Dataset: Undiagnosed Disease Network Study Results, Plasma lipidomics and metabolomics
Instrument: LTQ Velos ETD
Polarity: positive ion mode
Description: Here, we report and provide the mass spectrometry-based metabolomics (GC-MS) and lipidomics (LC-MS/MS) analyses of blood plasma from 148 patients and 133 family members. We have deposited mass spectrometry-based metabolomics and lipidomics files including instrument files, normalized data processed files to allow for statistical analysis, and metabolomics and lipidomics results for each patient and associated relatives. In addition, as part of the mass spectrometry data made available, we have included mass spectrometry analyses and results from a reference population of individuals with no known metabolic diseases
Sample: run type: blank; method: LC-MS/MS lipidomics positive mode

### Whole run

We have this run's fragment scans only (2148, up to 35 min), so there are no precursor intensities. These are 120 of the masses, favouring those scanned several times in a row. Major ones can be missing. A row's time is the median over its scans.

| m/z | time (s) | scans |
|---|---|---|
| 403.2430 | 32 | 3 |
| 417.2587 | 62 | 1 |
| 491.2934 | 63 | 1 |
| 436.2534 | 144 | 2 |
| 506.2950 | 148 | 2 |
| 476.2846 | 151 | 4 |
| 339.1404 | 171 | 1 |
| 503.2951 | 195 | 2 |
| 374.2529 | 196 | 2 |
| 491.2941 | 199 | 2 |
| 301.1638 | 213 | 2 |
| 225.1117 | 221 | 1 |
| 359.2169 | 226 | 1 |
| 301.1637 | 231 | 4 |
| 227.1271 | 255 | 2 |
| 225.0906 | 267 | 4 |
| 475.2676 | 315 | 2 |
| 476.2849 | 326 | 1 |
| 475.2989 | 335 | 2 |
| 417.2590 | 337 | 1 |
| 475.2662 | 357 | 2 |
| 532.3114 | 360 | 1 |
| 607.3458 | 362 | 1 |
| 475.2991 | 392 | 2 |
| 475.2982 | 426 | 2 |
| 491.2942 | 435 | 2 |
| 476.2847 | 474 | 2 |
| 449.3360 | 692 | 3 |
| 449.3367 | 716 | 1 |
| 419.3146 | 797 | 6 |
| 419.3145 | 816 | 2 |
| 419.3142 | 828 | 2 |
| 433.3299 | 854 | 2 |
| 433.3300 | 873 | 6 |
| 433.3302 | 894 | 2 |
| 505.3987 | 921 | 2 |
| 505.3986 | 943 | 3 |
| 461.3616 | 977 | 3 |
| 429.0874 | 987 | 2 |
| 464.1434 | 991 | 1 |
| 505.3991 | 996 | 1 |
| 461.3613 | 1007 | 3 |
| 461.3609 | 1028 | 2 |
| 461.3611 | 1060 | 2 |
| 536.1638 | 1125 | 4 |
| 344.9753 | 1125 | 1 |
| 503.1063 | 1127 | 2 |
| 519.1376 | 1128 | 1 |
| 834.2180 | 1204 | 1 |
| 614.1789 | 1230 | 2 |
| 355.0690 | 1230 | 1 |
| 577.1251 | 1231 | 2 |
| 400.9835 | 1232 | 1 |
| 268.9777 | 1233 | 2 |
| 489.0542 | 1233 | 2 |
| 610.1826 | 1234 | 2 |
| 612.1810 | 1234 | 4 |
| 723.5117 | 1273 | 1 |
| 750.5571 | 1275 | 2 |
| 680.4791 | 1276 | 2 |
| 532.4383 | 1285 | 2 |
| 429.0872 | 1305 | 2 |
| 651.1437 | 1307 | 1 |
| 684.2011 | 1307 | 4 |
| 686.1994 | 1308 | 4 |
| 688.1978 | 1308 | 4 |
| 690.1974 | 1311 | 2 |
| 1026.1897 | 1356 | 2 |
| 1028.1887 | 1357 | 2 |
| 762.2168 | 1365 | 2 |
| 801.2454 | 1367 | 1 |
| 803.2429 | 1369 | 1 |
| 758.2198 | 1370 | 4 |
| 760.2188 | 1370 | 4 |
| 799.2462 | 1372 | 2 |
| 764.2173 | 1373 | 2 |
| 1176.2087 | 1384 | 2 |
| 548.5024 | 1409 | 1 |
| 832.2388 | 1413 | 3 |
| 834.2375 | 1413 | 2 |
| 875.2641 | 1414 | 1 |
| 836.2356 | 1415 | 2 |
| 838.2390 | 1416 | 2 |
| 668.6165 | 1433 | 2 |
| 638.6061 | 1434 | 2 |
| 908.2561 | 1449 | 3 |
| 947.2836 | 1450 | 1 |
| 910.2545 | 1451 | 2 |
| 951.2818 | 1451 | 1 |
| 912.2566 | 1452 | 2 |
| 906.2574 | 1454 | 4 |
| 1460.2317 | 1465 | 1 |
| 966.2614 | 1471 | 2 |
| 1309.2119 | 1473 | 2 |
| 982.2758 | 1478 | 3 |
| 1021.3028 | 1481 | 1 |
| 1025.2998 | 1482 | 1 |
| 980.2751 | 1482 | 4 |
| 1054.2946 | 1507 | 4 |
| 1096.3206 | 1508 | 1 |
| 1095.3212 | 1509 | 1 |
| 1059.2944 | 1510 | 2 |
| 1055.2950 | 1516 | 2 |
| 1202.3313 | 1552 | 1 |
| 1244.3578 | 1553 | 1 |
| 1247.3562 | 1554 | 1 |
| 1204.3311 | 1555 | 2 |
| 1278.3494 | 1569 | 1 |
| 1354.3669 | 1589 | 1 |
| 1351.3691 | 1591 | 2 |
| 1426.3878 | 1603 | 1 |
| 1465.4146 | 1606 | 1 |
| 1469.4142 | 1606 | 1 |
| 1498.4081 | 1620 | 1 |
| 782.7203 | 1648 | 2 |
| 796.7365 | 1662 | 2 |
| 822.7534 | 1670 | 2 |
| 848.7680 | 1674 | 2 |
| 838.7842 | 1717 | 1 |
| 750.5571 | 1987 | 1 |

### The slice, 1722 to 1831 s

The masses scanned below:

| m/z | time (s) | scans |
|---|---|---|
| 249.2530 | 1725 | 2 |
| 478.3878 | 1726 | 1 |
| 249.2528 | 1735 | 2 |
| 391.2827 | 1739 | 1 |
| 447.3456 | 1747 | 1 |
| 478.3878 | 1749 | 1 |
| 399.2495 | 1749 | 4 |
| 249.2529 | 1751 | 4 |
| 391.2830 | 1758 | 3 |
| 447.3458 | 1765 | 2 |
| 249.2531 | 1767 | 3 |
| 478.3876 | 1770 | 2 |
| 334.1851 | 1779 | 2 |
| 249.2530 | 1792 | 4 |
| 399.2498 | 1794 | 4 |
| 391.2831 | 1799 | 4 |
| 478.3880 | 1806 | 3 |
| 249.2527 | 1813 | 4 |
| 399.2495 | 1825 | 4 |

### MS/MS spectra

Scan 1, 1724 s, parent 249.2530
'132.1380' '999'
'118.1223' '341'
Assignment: Fragments with one fitting formula: 132.1380 C7H18NO+, 118.1223 C6H16NO+. Formula: undetermined. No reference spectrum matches.

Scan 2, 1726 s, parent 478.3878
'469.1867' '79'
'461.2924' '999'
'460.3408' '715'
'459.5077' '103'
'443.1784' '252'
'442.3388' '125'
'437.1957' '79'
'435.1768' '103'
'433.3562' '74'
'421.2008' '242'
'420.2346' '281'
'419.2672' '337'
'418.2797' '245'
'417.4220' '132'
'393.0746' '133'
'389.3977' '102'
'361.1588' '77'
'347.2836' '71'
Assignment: Tentative composition C29H52NO4+. This scan alone may not settle the call.

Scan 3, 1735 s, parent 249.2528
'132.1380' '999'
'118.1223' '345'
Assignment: Fragments with one fitting formula: 132.1380 C7H18NO+, 118.1223 C6H16NO+. Formula: undetermined. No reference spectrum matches.

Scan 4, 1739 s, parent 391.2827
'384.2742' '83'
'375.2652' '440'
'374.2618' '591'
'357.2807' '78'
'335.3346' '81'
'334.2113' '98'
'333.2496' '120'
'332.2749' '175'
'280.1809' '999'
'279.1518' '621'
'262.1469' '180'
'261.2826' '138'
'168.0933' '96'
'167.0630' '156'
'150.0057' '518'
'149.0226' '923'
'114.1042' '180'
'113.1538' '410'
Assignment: Tentative composition C24H39O4+.

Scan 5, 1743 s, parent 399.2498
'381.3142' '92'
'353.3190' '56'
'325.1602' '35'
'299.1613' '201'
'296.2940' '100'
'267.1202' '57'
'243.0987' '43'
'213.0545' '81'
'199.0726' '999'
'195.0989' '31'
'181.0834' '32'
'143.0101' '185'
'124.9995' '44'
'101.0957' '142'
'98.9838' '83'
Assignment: [M+H]+ of C18H39O7P. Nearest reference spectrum Tri(butoxyethyl)phosphate, CCCCOCCOP(=O)(OCCOCCCC)OCCOCCCC; the fit is partial, so an isomer is as likely.

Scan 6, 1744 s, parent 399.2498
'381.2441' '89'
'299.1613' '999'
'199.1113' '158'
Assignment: Fragments: 299.1613 C12H28O6P+, 199.1113 C14H15O+. Tentatively Tri(butoxyethyl)phosphate, CCCCOCCOP(=O)(OCCOCCCC)OCCOCCCC or a related isomer (C18H39O7P, [M+H]+).
Structure candidates for C18H39O7P [M+H]+, most likely first: Tri(butoxyethyl)phosphate, CCCCOCCOP(=O)(OCCOCCCC)OCCOCCCC: 39%; other: 61%

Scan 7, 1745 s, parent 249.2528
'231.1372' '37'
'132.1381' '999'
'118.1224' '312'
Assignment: Fragments with one fitting formula: 132.1381 C7H18NO+, 118.1224 C6H16NO+. Formula: undetermined. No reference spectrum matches.

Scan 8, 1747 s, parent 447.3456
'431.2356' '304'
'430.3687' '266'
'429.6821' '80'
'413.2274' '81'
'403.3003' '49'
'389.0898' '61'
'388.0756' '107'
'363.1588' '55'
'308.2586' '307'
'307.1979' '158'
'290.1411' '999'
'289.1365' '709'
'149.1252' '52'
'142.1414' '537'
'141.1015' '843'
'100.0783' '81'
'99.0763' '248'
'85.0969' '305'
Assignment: Tentative composition C28H47O4+. This scan alone may not settle the call. Some main peaks are unassigned, so the spectrum may be mixed.

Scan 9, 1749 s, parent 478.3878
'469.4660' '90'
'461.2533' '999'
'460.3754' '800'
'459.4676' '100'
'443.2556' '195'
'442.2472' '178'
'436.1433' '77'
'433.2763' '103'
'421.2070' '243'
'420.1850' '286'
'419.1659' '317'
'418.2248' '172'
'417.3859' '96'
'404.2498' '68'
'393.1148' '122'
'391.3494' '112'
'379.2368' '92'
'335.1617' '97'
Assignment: Tentative composition C29H52NO4+.

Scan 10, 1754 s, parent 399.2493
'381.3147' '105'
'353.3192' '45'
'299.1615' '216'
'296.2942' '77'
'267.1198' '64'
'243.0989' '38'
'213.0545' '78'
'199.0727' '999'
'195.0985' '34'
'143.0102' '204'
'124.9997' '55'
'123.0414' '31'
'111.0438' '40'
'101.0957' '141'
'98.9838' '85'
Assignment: Assigned ions: 299.1615 C12H28O6P+, 199.0727 C6H16O5P+, 143.0102 C2H8O5P+, 101.0957 C6H13O+. [M+H]+ of C18H39O7P. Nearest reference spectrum Tri(butoxyethyl)phosphate, CCCCOCCOP(=O)(OCCOCCCC)OCCOCCCC; the fit is partial, so an isomer is as likely.

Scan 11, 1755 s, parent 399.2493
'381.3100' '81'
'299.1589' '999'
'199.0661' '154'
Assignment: The ion is C18H40O7P+. This scan alone may not settle the call.

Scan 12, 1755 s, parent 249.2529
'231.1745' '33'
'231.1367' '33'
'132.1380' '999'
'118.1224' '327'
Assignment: Fragments with one fitting formula: 132.1380 C7H18NO+, 118.1224 C6H16NO+. Formula: undetermined. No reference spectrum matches.

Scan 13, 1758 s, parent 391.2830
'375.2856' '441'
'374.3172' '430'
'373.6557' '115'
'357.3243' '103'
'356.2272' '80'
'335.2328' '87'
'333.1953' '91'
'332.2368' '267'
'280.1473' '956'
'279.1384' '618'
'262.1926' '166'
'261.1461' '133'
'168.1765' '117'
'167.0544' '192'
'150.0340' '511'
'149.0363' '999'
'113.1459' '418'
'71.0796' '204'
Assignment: Tentative composition C24H39O4+. Some main peaks are unassigned, so the spectrum may be mixed.

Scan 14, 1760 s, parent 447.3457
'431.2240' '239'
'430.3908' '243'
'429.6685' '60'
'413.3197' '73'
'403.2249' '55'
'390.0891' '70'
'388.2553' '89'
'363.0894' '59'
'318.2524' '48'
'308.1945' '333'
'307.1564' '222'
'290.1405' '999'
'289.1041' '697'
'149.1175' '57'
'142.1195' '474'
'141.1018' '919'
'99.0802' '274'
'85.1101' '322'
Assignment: Tentative composition C28H47O4+. This scan alone may not settle the call. Some main peaks are unassigned, so the spectrum may be mixed.

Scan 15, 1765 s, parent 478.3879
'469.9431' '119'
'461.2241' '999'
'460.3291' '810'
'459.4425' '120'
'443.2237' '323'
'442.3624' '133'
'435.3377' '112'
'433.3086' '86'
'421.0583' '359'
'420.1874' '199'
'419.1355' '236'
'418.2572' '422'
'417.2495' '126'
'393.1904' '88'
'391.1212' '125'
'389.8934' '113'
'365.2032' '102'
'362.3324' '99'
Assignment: Tentative composition C29H52NO4+. This scan alone may not settle the call.

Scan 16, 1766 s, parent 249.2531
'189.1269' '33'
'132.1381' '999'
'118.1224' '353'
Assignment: Fragments with one fitting formula: 132.1381 C7H18NO+, 118.1224 C6H16NO+. Formula: undetermined. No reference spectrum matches.

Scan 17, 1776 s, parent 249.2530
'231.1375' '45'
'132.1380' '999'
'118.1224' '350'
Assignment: Fragments with one fitting formula: 132.1380 C7H18NO+, 118.1224 C6H16NO+. Formula: undetermined. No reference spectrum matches.

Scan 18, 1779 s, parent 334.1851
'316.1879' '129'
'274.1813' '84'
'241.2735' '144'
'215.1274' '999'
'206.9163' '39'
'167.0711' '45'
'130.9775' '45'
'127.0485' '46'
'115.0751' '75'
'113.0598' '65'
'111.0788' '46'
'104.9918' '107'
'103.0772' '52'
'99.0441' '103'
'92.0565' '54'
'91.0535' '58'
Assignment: Ranked ion formulas (unconfirmed): C15H28NO7+, score 0.30. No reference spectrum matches.

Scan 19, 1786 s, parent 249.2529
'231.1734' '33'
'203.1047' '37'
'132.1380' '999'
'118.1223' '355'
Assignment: Fragments with one fitting formula: 132.1380 C7H18NO+, 118.1223 C6H16NO+. Formula: undetermined. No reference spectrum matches.

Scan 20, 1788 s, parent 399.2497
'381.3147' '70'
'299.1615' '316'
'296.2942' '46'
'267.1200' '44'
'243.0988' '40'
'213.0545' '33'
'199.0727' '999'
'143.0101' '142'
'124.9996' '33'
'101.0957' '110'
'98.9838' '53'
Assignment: C18H39O7P, [M+H]+: Tri(butoxyethyl)phosphate or an isomer (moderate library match). CCCCOCCOP(=O)(OCCOCCCC)OCCOCCCC

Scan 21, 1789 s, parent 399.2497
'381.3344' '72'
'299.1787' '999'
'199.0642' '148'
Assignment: Likely Tri(butoxyethyl)phosphate, CCCCOCCOP(=O)(OCCOCCCC)OCCOCCCC (C18H39O7P, [M+H]+). Likely class: Organic phosphoric acids and derivatives. This scan alone may not settle the call.
Structure candidates for C18H39O7P [M+H]+, most likely first: Tri(butoxyethyl)phosphate, CCCCOCCOP(=O)(OCCOCCCC)OCCOCCCC: 85%; other: 15%

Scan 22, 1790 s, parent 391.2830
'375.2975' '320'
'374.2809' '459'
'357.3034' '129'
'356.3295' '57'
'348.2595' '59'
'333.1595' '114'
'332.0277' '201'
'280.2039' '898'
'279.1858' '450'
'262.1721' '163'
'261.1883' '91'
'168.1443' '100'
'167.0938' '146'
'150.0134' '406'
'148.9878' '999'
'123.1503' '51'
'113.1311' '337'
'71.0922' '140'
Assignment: Tentative composition C24H39O4+. This scan alone may not settle the call.

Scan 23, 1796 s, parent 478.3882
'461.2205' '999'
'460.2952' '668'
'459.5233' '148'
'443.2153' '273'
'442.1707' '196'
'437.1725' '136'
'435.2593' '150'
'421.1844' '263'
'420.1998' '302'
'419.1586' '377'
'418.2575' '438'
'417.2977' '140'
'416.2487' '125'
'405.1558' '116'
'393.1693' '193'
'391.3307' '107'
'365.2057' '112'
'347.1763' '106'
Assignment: Tentative composition C29H52NO4+. This scan alone may not settle the call.

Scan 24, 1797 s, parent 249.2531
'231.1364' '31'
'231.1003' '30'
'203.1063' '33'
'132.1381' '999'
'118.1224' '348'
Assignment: Fragments with one fitting formula: 132.1381 C7H18NO+, 118.1224 C6H16NO+. Formula: undetermined. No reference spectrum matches.

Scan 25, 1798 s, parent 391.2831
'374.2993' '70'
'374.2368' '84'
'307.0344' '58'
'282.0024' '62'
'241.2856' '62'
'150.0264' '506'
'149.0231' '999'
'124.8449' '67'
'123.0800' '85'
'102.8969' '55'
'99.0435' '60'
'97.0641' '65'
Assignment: Assigned ions: 149.0231 C8H5O3+, 123.0800 C8H11O+. The ion is C24H39O4+.
Structure candidates for C24H38O4 [M+H]+, most likely first: Di-n-2-propylpentylphthalate, CCCC(CCC)COC(=O)c1ccccc1C(=O)OCC(CCC)CCC: 5%; Dioctyl Phthalate, CCCCCCCCOC(=O)c1ccccc1C(=O)OCCCCCCCC: 4%; Diisooctyl phthalate, CC(C)CCCCCOC(=O)c1ccccc1C(=O)OCCCCCC(C)C: 4%; other: 87%

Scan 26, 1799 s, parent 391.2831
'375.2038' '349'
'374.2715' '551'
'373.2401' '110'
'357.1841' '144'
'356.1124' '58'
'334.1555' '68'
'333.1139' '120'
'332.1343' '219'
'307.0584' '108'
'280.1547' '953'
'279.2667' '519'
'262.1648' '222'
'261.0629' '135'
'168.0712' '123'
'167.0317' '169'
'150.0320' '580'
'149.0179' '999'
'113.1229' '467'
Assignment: Tentative composition C24H39O4+. Some main peaks are unassigned, so the spectrum may be mixed.

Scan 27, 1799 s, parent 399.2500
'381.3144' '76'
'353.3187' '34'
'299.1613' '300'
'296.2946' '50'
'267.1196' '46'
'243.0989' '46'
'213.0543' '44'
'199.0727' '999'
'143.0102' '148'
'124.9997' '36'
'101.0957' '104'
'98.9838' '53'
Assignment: C18H39O7P, [M+H]+: Tri(butoxyethyl)phosphate or an isomer (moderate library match). CCCCOCCOP(=O)(OCCOCCCC)OCCOCCCC

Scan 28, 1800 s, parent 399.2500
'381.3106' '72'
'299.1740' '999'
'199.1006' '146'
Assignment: The ion is C18H40O7P+. This scan alone may not settle the call. Some main peaks are unassigned, so the spectrum may be mixed.

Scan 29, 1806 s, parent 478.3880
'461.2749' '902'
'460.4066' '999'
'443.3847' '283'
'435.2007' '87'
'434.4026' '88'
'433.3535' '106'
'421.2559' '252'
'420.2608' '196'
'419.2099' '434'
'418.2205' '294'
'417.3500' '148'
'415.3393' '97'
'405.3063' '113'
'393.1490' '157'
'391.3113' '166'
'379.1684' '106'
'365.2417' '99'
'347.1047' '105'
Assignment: Tentative composition C29H52NO4+. This scan alone may not settle the call.

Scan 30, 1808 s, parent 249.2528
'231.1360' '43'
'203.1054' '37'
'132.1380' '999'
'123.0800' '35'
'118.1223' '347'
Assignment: Fragments with one fitting formula: 132.1380 C7H18NO+, 118.1223 C6H16NO+. Formula: undetermined. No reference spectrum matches.

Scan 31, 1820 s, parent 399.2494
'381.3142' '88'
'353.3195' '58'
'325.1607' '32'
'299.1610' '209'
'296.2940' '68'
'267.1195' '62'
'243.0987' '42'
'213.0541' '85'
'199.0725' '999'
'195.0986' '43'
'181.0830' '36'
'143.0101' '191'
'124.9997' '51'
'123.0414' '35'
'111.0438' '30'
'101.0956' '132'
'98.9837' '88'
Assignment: Level 3: C18H39O7P | [M+H]+ | Tri(butoxyethyl)phosphate or isomer | CCCCOCCOP(=O)(OCCOCCCC)OCCOCCCC

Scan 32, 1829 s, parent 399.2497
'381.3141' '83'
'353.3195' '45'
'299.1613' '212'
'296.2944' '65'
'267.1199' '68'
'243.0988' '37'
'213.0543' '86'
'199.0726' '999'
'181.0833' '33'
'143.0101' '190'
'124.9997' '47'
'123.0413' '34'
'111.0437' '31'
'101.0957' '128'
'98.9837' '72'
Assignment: Formula C18H39O7P, ion [M+H]+. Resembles Tri(butoxyethyl)phosphate (CCCCOCCOP(=O)(OCCOCCCC)OCCOCCCC) but not peak for peak; possibly an isomer.

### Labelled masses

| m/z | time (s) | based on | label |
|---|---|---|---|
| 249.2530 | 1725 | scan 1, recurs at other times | unlabelled (perhaps background, or a peak's tail) |
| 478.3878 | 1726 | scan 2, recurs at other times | tentatively C29H52NO4+ (perhaps background, or a peak's tail) |
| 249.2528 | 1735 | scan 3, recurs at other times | unlabelled (perhaps background, or a peak's tail) |
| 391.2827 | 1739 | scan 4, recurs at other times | tentatively C24H39O4+ (perhaps background, or a peak's tail) |
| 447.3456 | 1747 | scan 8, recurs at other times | tentatively C28H47O4+ (the spectrum may be mixed) (perhaps background, or a peak's tail) |
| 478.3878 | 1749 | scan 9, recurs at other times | tentatively C29H52NO4+ (perhaps background, or a peak's tail) |
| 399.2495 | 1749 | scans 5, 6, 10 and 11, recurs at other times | tentatively Tri(butoxyethyl)phosphate or an isomer, C18H39O7P [M+H]+, usually a lab contaminant (perhaps background, or a peak's tail) |
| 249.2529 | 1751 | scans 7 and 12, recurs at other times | unlabelled (perhaps background, or a peak's tail) |
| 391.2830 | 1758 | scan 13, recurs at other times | tentatively C24H39O4+ (the spectrum may be mixed) (perhaps background, or a peak's tail) |
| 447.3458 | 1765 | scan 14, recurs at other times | tentatively C28H47O4+ (the spectrum may be mixed) (perhaps background, or a peak's tail) |
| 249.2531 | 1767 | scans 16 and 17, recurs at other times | unlabelled (perhaps background, or a peak's tail) |
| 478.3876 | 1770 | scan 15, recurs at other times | tentatively C29H52NO4+ (perhaps background, or a peak's tail) |
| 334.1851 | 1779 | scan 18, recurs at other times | unlabelled (perhaps background, or a peak's tail) |
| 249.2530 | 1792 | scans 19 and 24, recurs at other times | unlabelled (perhaps background, or a peak's tail) |
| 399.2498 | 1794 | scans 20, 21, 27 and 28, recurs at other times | likely Tri(butoxyethyl)phosphate, C18H39O7P [M+H]+, usually a lab contaminant (perhaps background, or a peak's tail) |
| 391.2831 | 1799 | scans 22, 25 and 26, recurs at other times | tentatively C24H39O4+ (perhaps background, or a peak's tail) |
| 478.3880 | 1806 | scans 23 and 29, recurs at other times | tentatively C29H52NO4+ (perhaps background, or a peak's tail) |
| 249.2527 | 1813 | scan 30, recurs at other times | unlabelled (perhaps background, or a peak's tail) |
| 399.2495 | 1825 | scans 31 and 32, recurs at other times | tentatively Tri(butoxyethyl)phosphate or an isomer, C18H39O7P [M+H]+, usually a lab contaminant (perhaps background, or a peak's tail) |